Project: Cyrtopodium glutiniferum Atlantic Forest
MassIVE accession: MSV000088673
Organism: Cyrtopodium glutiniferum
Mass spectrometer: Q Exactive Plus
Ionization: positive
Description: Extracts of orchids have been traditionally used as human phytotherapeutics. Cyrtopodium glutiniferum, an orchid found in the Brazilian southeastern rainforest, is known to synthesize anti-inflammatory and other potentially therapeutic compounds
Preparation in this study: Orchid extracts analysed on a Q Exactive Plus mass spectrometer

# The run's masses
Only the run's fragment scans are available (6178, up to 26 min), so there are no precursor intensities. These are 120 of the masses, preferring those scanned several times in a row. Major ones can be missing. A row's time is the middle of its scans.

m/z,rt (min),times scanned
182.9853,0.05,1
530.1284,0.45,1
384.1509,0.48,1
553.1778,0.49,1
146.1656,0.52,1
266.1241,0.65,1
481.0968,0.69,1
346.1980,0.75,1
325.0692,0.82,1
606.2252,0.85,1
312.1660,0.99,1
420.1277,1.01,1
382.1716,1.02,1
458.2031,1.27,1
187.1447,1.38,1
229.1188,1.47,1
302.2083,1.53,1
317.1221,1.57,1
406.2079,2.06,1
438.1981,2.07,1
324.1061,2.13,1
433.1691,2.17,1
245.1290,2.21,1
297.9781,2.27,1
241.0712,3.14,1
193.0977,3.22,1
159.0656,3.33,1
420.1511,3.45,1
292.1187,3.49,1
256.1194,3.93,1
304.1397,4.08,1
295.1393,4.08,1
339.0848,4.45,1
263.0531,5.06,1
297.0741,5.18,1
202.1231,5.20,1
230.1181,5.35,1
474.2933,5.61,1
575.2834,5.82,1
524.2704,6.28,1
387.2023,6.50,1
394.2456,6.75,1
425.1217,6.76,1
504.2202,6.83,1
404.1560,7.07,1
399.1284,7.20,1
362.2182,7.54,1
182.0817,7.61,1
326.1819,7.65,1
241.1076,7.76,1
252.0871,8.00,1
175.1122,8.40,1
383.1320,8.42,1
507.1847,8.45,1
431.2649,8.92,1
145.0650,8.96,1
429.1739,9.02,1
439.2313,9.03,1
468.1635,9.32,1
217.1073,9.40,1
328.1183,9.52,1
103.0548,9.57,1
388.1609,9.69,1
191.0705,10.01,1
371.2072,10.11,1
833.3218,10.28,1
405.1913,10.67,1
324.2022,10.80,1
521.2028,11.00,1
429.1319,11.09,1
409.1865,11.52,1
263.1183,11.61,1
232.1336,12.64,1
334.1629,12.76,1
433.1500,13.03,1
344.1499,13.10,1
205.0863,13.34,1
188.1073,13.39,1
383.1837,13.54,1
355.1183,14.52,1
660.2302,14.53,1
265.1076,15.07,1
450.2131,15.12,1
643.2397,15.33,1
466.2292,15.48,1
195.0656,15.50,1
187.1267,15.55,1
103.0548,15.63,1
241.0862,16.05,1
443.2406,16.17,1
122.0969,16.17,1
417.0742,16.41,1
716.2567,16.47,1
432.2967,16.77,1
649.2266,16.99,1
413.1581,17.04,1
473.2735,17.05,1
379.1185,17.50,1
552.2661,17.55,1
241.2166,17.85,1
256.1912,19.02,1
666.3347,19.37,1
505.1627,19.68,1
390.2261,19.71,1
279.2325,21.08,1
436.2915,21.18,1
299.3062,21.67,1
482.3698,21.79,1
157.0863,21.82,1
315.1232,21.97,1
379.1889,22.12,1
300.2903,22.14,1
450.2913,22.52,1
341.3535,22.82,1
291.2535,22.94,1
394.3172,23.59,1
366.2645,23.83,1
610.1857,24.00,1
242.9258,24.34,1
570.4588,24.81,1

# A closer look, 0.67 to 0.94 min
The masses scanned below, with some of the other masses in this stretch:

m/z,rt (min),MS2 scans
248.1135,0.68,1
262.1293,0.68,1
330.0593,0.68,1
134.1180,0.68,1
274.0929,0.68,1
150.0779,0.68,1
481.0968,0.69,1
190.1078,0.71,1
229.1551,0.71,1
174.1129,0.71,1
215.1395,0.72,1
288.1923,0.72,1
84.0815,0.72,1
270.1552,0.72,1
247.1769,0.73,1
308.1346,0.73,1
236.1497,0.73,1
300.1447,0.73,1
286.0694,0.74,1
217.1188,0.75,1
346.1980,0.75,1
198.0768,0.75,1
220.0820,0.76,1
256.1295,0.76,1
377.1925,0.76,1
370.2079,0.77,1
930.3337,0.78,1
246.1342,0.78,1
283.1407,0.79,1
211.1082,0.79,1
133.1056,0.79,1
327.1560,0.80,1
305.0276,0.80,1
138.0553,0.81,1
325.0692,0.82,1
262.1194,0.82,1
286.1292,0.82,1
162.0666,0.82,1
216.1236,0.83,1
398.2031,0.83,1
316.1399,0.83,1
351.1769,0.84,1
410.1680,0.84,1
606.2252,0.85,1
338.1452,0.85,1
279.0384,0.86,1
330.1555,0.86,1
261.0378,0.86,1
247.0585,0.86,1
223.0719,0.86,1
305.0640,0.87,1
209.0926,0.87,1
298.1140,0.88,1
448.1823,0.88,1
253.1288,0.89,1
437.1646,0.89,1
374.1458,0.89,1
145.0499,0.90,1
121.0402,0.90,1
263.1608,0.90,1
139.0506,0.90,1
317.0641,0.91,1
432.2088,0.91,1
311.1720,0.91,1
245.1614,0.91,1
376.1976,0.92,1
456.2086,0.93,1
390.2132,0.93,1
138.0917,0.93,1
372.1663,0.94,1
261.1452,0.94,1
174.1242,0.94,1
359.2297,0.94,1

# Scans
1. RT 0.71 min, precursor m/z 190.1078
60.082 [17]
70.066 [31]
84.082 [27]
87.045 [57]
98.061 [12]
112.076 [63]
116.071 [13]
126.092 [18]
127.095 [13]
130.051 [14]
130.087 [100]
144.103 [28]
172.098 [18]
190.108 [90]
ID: Composition C8H16NO4+; not identified further. (p = 1.00).
Annotated peaks: m/z 190.108 C8H16NO4+ (precursor) | m/z 172.098 C8H14NO3+ (H2O lost) | m/z 144.103 C7H14NO2+ (CH2O2 lost) | m/z 130.087 C6H12NO2+ (C2H4O2 lost) | m/z 130.051 C5H8NO3+ (C3H8O lost) | m/z 126.092 C7H12NO+ (CH2O2 + H2O lost) | m/z 116.071 C5H10NO2+ (C3H6O2 lost) | m/z 112.076 C6H10NO+ (C2H6O3 lost) | m/z 98.061 C5H8NO+ (C3H8O3 lost) | m/z 87.045 C4H7O2+ | m/z 84.082 C5H10N+ | m/z 70.066 C4H8N+ | m/z 60.082 C3H10N+

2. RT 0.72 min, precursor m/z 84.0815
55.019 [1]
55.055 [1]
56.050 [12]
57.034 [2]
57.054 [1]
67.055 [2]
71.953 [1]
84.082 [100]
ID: Composition C5H10N+; not identified further. (p = 0.91).
Ranked candidates for C5H9N [M+H]+: Pentanenitrile, CCCCC#N (16%) | 2-methyl-3-methylideneazetidine, C=C1CNC1C (4%) | other (80%)
Annotated peaks: m/z 84.082 C5H10N+ (precursor) | m/z 67.055 C5H7+ (NH3 lost) | m/z 56.050 C3H6N+ (C2H4 lost) | m/z 55.055 C4H7+ (CH3N lost)

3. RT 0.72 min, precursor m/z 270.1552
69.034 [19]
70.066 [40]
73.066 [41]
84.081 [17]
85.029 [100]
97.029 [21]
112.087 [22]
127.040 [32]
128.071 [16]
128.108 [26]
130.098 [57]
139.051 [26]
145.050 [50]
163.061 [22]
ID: Composition C10H24NO7+; not identified further. (p = 0.98).
Annotated peaks: m/z 145.050 C6H9O4+ | m/z 127.040 C6H7O3+ | m/z 97.029 C5H5O2+ | m/z 85.029 C4H5O2+ | m/z 73.066 C4H9O+ | m/z 69.034 C4H5O+

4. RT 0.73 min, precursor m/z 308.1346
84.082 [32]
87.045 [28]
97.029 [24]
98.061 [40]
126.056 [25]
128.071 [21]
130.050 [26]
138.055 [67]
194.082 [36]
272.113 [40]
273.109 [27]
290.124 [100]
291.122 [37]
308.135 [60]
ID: Composition C12H22NO8+; not identified further. (p = 0.99).
Annotated peaks: m/z 308.135 C12H22NO8+ (precursor) | m/z 290.124 C12H20NO7+ (H2O lost) | m/z 272.113 C12H18NO6+ (2 H2O lost) | m/z 194.082 C10H12NO3+ | m/z 138.055 C7H8NO2+ | m/z 130.050 C5H8NO3+ | m/z 128.071 C6H10NO2+ | m/z 126.056 C6H8NO2+ | m/z 98.061 C5H8NO+ | m/z 97.029 C5H5O2+ | m/z 87.045 C4H7O2+ | m/z 84.082 C5H10N+

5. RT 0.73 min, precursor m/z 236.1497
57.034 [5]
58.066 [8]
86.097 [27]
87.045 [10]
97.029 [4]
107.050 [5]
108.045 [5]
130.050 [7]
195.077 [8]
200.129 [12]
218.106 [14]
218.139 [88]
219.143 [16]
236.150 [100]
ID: Ion C10H22NO5+, likely [M+H]+ of C10H21NO5; structure open. (p = 0.98).
Annotated peaks: m/z 236.150 C10H22NO5+ (precursor) | m/z 218.139 C10H20NO4+ (H2O lost) | m/z 200.129 C10H18NO3+ (2 H2O lost) | m/z 108.045 C6H6NO+ | m/z 107.050 C7H7O+ | m/z 97.029 C5H5O2+ | m/z 87.045 C4H7O2+ | m/z 86.097 C5H12N+ | m/z 58.066 C3H8N+ | m/z 57.034 C3H5O+

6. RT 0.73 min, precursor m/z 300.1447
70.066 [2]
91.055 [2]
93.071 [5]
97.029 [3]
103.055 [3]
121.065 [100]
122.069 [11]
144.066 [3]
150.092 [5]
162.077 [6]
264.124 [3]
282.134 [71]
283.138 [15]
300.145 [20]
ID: Ion C14H22NO6+, likely [M+H]+ of C14H21NO6; structure open. (p = 1.00).
Ranked candidates for C14H21NO6 [M+H]+: Oc1ccc(CCNCC2(O)OCC(O)C(O)C2O)cc1 (in silico) (6%) | OCC1OC(O)(CNCCc2ccc(O)cc2)C(O)C1O (in silico) (5%) | other (89%)
Annotated peaks: m/z 300.145 C14H22NO6+ (precursor) | m/z 282.134 C14H20NO5+ (H2O lost) | m/z 162.077 C6H12NO4+ | m/z 150.092 C9H12NO+ | m/z 121.065 C8H9O+ | m/z 93.071 C7H9+

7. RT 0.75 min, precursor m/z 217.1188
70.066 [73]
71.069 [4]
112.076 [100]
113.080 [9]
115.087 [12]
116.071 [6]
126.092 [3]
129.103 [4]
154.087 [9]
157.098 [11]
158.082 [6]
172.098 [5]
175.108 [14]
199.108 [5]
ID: [M+H]+ of 2,5-Bis(acetylamino)pentanoic acid (C9H16N2O4); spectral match. CC(=O)NCCCC(NC(C)=O)C(=O)O.
Annotated peaks: m/z 199.108 C9H15N2O3+ (H2O lost) | m/z 175.108 C7H15N2O3+ (C2H2O lost) | m/z 158.082 C7H12NO3+ (C2H5NO lost) | m/z 157.098 C7H13N2O2+ (C2H4O2 lost) | m/z 129.103 C6H13N2O+ (C3H4O3 lost) | m/z 116.071 C5H10NO2+ | m/z 115.087 C5H11N2O+ | m/z 112.076 C6H10NO+ | m/z 70.066 C4H8N+

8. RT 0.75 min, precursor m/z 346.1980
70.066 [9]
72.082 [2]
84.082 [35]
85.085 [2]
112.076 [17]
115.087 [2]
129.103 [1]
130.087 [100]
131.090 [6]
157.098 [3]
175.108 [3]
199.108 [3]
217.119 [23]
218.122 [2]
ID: Composition C15H28N3O6+; not identified further. (p = 0.98).
Annotated peaks: m/z 217.119 C9H17N2O4+ | m/z 130.087 C6H12NO2+ | m/z 112.076 C6H10NO+ | m/z 84.082 C5H10N+ | m/z 70.066 C4H8N+

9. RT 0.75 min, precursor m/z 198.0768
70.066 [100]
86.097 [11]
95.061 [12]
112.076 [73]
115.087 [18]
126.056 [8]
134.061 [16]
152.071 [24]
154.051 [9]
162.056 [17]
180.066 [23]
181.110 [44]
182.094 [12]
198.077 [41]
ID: Ion C9H12NO4+, likely [M+H]+ of C9H11NO4; structure open. (p = 0.76).
Annotated peaks: m/z 198.077 C9H12NO4+ (precursor) | m/z 180.066 C9H10NO3+ (H2O lost) | m/z 162.056 C9H8NO2+ (2 H2O lost) | m/z 154.051 C7H8NO3+ (C2H4O lost) | m/z 152.071 C8H10NO2+ (CH2O2 lost) | m/z 134.061 C8H8NO+ (CH2O2 + H2O lost) | m/z 126.056 C6H8NO2+ (C3H4O2 lost) | m/z 112.076 C6H10NO+ (C3H2O3 lost) | m/z 70.066 C4H8N+

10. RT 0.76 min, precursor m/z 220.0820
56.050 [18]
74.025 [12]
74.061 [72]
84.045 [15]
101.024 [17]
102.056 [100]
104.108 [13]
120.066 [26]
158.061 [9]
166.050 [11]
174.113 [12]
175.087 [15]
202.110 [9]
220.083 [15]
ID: Tentative: O-succinyl-homoserine (C8H13NO6, [M+H]+), NC(CCOC(=O)CCC(=O)O)C(=O)O, or a close isomer.
Annotated peaks: m/z 220.083 C8H14NO6+ (precursor) | m/z 120.066 C4H10NO3+ | m/z 102.056 C4H8NO2+ | m/z 101.024 C4H5O3+ | m/z 84.045 C4H6NO+ | m/z 74.061 C3H8NO+ | m/z 74.025 C2H4NO2+ | m/z 56.050 C3H6N+

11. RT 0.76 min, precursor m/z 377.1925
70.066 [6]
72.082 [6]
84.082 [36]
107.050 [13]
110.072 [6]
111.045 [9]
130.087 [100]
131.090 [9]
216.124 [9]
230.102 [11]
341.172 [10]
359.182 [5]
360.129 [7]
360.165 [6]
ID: Ion C16H29N2O8+, likely [M+H]+ of C16H28N2O8; structure open. (p = 0.71).
Annotated peaks: m/z 359.182 C16H27N2O7+ (H2O lost) | m/z 341.172 C16H25N2O6+ (2 H2O lost) | m/z 216.124 C10H18NO4+ | m/z 130.087 C6H12NO2+ | m/z 111.045 C6H7O2+ | m/z 107.050 C7H7O+ | m/z 84.082 C5H10N+ | m/z 72.082 C4H10N+ | m/z 70.066 C4H8N+

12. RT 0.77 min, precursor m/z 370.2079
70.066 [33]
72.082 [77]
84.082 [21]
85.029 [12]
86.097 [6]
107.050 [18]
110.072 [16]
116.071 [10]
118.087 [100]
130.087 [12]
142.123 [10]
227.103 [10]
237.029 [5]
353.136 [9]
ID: Best ion formula, uncertain: C15H32NO9+. Another ion of the same compound would help confirm this. (p = 0.75).
Annotated peaks: m/z 142.123 C8H16NO+ | m/z 130.087 C6H12NO2+ | m/z 118.087 C5H12NO2+ | m/z 116.071 C5H10NO2+ | m/z 107.050 C7H7O+ | m/z 86.097 C5H12N+ | m/z 85.029 C4H5O2+ | m/z 84.082 C5H10N+ | m/z 72.082 C4H10N+ | m/z 70.066 C4H8N+

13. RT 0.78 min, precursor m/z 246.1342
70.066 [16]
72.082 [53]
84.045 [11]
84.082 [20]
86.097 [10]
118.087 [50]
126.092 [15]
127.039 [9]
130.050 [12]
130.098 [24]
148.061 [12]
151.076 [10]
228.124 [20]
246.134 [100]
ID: Composition C11H20NO5+; not identified further. (p = 0.99).
Annotated peaks: m/z 246.134 C11H20NO5+ (precursor) | m/z 228.124 C11H18NO4+ (H2O lost) | m/z 151.076 C9H11O2+ | m/z 148.061 C5H10NO4+ (C6H10O lost) | m/z 130.050 C5H8NO3+ | m/z 127.039 C6H7O3+ | m/z 126.092 C7H12NO+ | m/z 118.087 C5H12NO2+ | m/z 86.097 C5H12N+ | m/z 84.082 C5H10N+ | m/z 84.045 C4H6NO+ | m/z 72.082 C4H10N+ | m/z 70.066 C4H8N+

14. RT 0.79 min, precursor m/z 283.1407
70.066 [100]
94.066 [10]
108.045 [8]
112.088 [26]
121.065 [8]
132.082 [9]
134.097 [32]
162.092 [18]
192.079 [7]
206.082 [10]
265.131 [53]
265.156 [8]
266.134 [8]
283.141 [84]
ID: Ion C12H19N4O4+, likely [M+H]+ of C12H18N4O4; structure open. (p = 0.90). Likely class: Carboxylic acids and derivatives.
Ranked candidates for C12H18N4O4 [M+H]+: N=C(N)NCCCC(C(=O)O)n1c(C=O)ccc1CO (in silico) (13%) | NC(N)=NCCCC(N=Cc1ccc(CO)o1)C(=O)O (9%) | other (78%)
Annotated peaks: m/z 283.141 C12H19N4O4+ (precursor) | m/z 265.131 C12H17N4O3+ (H2O lost) | m/z 206.082 C11H12NO3+ (CH7N3O lost) | m/z 162.092 C10H12NO+ | m/z 134.097 C9H12N+ | m/z 132.082 C9H10N+ | m/z 121.065 C8H9O+ | m/z 112.088 C5H10N3+ | m/z 108.045 C6H6NO+ | m/z 94.066 C6H8N+ | m/z 70.066 C4H8N+

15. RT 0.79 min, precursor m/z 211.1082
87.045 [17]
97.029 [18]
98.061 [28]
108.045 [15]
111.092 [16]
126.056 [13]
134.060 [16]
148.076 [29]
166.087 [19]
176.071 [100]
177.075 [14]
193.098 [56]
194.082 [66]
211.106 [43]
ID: Composition C10H15N2O3+; not identified further. (p = 0.99).
Annotated peaks: m/z 194.082 C10H12NO3+ (NH3 lost) | m/z 193.098 C10H13N2O2+ (H2O lost) | m/z 176.071 C10H10NO2+ (H2O + NH3 lost) | m/z 166.087 C9H12NO2+ (CH3NO lost) | m/z 148.076 C9H10NO+ (CH5NO2 lost) | m/z 134.060 C8H8NO+ (C2H7NO2 lost) | m/z 126.056 C6H8NO2+ (C4H7NO lost) | m/z 111.092 C6H11N2+ | m/z 108.045 C6H6NO+ | m/z 98.061 C5H8NO+ | m/z 97.029 C5H5O2+ | m/z 87.045 C4H7O2+

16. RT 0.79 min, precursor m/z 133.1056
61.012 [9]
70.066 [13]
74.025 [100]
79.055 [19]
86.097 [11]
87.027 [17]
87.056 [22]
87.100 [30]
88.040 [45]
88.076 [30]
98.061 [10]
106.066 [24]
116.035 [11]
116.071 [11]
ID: Ion C6H14NO2+, likely [M+H]+ of C6H13NO2; structure open. The selected precursor is its M+1 isotope peak. (p = 0.78)

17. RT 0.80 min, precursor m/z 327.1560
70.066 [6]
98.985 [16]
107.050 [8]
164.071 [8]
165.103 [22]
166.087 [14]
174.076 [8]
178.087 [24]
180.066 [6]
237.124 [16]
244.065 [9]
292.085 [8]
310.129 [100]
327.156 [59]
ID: Composition C15H23N2O6+; not identified further. (p = 0.96).
Annotated peaks: m/z 327.156 C15H23N2O6+ (precursor) | m/z 310.129 C15H20NO6+ (NH3 lost) | m/z 237.124 C12H17N2O3+ (C3H6O3 lost) | m/z 180.066 C9H10NO3+ | m/z 178.087 C10H12NO2+ | m/z 174.076 C7H12NO4+ | m/z 166.087 C9H12NO2+ | m/z 165.103 C9H13N2O+ | m/z 164.071 C9H10NO2+ | m/z 107.050 C7H7O+ | m/z 70.066 C4H8N+

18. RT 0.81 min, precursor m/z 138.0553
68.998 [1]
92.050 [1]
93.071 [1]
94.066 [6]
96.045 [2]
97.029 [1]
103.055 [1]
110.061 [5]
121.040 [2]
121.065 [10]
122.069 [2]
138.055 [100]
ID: Composition C7H8NO2+; not identified further.

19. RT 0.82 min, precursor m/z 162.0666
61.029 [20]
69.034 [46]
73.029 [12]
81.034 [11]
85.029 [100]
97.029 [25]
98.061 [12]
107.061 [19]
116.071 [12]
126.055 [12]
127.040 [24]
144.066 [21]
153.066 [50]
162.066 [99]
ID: Best ion formula, uncertain: C8H8N3O+. Another ion of the same compound would help confirm this. Some main peaks are unassigned, so the spectrum may be mixed.

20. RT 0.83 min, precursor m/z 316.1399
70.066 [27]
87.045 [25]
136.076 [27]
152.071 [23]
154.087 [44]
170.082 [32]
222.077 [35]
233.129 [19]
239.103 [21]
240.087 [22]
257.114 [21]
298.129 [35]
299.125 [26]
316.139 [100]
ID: Best ion formula, uncertain: C14H22NO7+. (p = 0.85).
Annotated peaks: m/z 316.139 C14H22NO7+ (precursor) | m/z 298.129 C14H20NO6+ (H2O lost) | m/z 240.087 C11H14NO5+ (C3H8O2 lost) | m/z 222.077 C11H12NO4+ | m/z 170.082 C8H12NO3+ | m/z 154.087 C8H12NO2+ | m/z 152.071 C8H10NO2+ | m/z 136.076 C8H10NO+ | m/z 87.045 C4H7O2+ | m/z 70.066 C4H8N+

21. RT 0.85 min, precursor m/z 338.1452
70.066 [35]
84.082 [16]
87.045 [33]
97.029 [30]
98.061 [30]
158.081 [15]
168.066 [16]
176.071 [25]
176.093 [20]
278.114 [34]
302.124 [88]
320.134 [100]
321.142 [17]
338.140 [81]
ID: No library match. Formula: undetermined. Mass differences fit H2O to 320.134, 2 H2O to 302.124, C6H10O5 to 176.093, C6H12O6 to 158.081. Fragments with one fitting formula: 98.061 C5H8NO+, 97.029 C5H5O2+, 87.045 C4H7O2+, 84.082 C5H10N+.

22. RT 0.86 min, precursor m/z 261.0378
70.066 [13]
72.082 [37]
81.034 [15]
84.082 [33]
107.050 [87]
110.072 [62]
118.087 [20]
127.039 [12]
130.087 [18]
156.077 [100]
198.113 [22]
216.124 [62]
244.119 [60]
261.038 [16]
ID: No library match. Formula: undetermined. Fragments with one fitting formula: 156.077 C6H10N3O2+, 127.039 C6H7O3+, 110.072 C5H8N3+, 107.050 C7H7O+, 84.082 C5H10N+, 81.034 C5H5O+, 70.066 C4H8N+.

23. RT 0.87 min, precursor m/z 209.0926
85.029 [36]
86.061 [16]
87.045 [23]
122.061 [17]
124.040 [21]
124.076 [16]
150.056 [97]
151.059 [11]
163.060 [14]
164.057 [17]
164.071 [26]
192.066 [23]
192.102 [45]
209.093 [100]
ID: Composition C10H13N2O3+; not identified further. (p = 1.00).
Annotated peaks: m/z 209.093 C10H13N2O3+ (precursor) | m/z 192.066 C10H10NO3+ (NH3 lost) | m/z 164.071 C9H10NO2+ (CH3NO lost) | m/z 150.056 C8H8NO2+ (C2H5NO lost) | m/z 124.076 C7H10NO+ (C3H3NO2 lost) | m/z 124.040 C6H6NO2+ (C4H7NO lost) | m/z 122.061 C7H8NO+ (C3H5NO2 lost) | m/z 87.045 C4H7O2+ | m/z 86.061 C4H8NO+ | m/z 85.029 C4H5O2+

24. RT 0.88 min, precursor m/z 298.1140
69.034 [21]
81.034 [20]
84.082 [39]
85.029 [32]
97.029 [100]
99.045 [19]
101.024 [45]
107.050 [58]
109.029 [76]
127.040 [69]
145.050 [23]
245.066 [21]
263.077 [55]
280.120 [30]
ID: Best ion formula, uncertain: C10H20NO9+. (p = 0.84).
Annotated peaks: m/z 263.077 C10H15O8+ (H2O + NH3 lost) | m/z 245.066 C10H13O7+ (2 H2O + NH3 lost) | m/z 145.050 C6H9O4+ | m/z 127.040 C6H7O3+ | m/z 109.029 C6H5O2+ | m/z 107.050 C7H7O+ | m/z 101.024 C4H5O3+ | m/z 99.045 C5H7O2+ | m/z 97.029 C5H5O2+ | m/z 85.029 C4H5O2+ | m/z 84.082 C5H10N+ | m/z 81.034 C5H5O+ | m/z 69.034 C4H5O+

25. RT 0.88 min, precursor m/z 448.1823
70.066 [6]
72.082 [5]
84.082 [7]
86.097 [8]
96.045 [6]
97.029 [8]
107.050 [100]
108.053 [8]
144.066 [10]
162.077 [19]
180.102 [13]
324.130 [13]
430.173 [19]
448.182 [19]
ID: Composition C19H30NO11+; not identified further. (p = 1.00).
Annotated peaks: m/z 448.182 C19H30NO11+ (precursor) | m/z 430.173 C19H28NO10+ (H2O lost) | m/z 324.130 C12H22NO9+ | m/z 180.102 C10H14NO2+ | m/z 162.077 C6H12NO4+ | m/z 144.066 C6H10NO3+ | m/z 107.050 C7H7O+ | m/z 97.029 C5H5O2+ | m/z 96.045 C5H6NO+ | m/z 86.097 C5H12N+ | m/z 84.082 C5H10N+ | m/z 72.082 C4H10N+ | m/z 70.066 C4H8N+

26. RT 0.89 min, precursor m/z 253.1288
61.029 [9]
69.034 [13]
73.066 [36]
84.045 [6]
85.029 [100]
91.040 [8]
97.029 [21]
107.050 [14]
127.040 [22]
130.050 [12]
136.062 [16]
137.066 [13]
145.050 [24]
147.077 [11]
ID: Ion C10H21O7+, likely [M+H]+ of C10H20O7; structure open. (p = 0.96).
Annotated peaks: m/z 127.040 C6H7O3+ | m/z 107.050 C7H7O+ | m/z 97.029 C5H5O2+ | m/z 91.040 C3H7O3+ | m/z 85.029 C4H5O2+ | m/z 73.066 C4H9O+ | m/z 69.034 C4H5O+ | m/z 61.029 C2H5O2+

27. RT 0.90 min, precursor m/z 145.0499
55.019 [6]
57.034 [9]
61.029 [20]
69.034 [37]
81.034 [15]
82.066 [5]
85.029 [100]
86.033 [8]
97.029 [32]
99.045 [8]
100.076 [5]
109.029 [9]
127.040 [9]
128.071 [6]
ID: Composition C6H9O4+; not identified further. (p = 1.00).
Annotated peaks: m/z 127.040 C6H7O3+ (H2O lost) | m/z 109.029 C6H5O2+ (2 H2O lost) | m/z 99.045 C5H7O2+ (CH2O2 lost) | m/z 97.029 C5H5O2+ (CH4O2 lost) | m/z 85.029 C4H5O2+ (C2H4O2 lost) | m/z 81.034 C5H5O+ (CH2O2 + H2O lost) | m/z 69.034 C4H5O+ (C2H4O3 lost) | m/z 61.029 C2H5O2+ (C4H4O2 lost) | m/z 57.034 C3H5O+ (C3H4O3 lost) | m/z 55.019 C3H3O+ (C3H6O3 lost)

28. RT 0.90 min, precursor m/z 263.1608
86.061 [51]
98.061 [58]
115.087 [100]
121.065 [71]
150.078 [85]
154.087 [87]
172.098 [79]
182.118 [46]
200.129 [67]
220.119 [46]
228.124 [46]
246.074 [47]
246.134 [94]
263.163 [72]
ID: Composition C11H23N2O5+; not identified further. (p = 0.94).
Annotated peaks: m/z 263.163 C11H23N2O5+ (precursor) | m/z 246.134 C11H20NO5+ (NH3 lost) | m/z 228.124 C11H18NO4+ (H2O + NH3 lost) | m/z 220.119 C9H18NO5+ (C2H5N lost) | m/z 200.129 C10H18NO3+ (CH5NO2 lost) | m/z 182.118 C10H16NO2+ | m/z 172.098 C8H14NO3+ (C3H9NO2 lost) | m/z 154.087 C8H12NO2+ | m/z 150.078 C5H12NO4+ | m/z 121.065 C8H9O+ | m/z 115.087 C5H11N2O+ | m/z 98.061 C5H8NO+ | m/z 86.061 C4H8NO+

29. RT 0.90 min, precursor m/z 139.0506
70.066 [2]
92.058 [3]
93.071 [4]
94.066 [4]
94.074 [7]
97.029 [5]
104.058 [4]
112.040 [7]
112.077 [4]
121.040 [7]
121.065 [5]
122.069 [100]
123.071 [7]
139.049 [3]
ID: Composition C6H7N2O2+; not identified further. This scan alone may not settle the call. Some main peaks are unassigned, so the spectrum may be mixed.

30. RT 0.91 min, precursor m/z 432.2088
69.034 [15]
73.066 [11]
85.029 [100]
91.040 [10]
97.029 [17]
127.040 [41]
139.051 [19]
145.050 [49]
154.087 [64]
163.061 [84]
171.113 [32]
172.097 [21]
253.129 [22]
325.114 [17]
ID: Composition C16H34NO12+; not identified further. (p = 0.99).
Annotated peaks: m/z 253.129 C10H21O7+ | m/z 172.097 C8H14NO3+ | m/z 163.061 C6H11O5+ | m/z 154.087 C8H12NO2+ | m/z 145.050 C6H9O4+ | m/z 127.040 C6H7O3+ | m/z 97.029 C5H5O2+ | m/z 91.040 C3H7O3+ | m/z 85.029 C4H5O2+ | m/z 73.066 C4H9O+ | m/z 69.034 C4H5O+

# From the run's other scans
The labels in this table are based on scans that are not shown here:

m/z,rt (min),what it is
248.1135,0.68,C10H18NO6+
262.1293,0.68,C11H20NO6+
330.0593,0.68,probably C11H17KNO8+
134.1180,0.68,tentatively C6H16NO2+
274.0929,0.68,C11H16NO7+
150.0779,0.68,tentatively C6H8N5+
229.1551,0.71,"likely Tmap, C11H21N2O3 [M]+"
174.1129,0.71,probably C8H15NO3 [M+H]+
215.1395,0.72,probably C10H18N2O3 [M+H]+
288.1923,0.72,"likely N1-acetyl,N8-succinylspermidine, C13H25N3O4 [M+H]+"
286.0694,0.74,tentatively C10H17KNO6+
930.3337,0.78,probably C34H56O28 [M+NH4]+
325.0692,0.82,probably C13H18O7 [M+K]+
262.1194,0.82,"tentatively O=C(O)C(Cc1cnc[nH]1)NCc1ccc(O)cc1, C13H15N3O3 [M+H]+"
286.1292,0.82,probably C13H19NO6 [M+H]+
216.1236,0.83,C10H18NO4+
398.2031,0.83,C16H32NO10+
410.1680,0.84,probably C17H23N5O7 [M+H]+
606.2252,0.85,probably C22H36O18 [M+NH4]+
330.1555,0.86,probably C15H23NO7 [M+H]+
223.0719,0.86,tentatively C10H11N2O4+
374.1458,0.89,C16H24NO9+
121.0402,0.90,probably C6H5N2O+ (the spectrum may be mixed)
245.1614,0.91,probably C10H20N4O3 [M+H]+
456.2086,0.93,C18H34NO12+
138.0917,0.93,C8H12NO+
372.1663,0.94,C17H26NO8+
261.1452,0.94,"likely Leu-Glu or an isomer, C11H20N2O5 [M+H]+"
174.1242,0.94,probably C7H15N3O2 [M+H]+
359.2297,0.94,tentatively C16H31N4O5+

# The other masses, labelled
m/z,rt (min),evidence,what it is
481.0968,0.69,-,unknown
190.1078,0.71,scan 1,C8H16NO4+
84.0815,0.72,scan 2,C5H10N+
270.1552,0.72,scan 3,C10H24NO7+
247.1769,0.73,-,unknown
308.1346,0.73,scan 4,C12H22NO8+
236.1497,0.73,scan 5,probably C10H21NO5 [M+H]+
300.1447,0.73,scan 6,probably C14H21NO6 [M+H]+
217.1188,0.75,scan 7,"putatively 2,5-Bis(acetylamino)pentanoic acid, C9H16N2O4 [M+H]+"
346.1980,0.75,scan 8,C15H28N3O6+
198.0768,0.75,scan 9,probably C9H11NO4 [M+H]+
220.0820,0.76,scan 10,"tentatively O-succinyl-homoserine or an isomer, C8H13NO6 [M+H]+"
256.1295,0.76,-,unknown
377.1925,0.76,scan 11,probably C16H28N2O8 [M+H]+
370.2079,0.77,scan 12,tentatively C15H32NO9+
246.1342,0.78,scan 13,C11H20NO5+
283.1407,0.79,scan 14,probably C12H18N4O4 [M+H]+
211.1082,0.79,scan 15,C10H15N2O3+
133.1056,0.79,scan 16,perhaps an isotope peak of C6H14NO2+
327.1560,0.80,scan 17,C15H23N2O6+
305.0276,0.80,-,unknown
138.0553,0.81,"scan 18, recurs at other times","probably C7H8NO2+ (perhaps background, or a peak's tail)"
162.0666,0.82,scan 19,tentatively C8H8N3O+ (the spectrum may be mixed)
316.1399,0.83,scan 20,tentatively C14H22NO7+
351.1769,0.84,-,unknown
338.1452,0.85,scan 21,unknown
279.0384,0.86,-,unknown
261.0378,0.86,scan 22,unknown
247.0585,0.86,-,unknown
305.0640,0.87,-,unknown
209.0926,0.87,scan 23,C10H13N2O3+
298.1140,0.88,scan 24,tentatively C10H20NO9+
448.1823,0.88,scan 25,C19H30NO11+
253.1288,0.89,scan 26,probably C10H20O7 [M+H]+
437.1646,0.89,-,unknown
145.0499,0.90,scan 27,C6H9O4+
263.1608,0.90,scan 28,C11H23N2O5+
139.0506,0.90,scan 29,probably C6H7N2O2+ (the spectrum may be mixed)
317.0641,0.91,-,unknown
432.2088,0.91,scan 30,C16H34NO12+
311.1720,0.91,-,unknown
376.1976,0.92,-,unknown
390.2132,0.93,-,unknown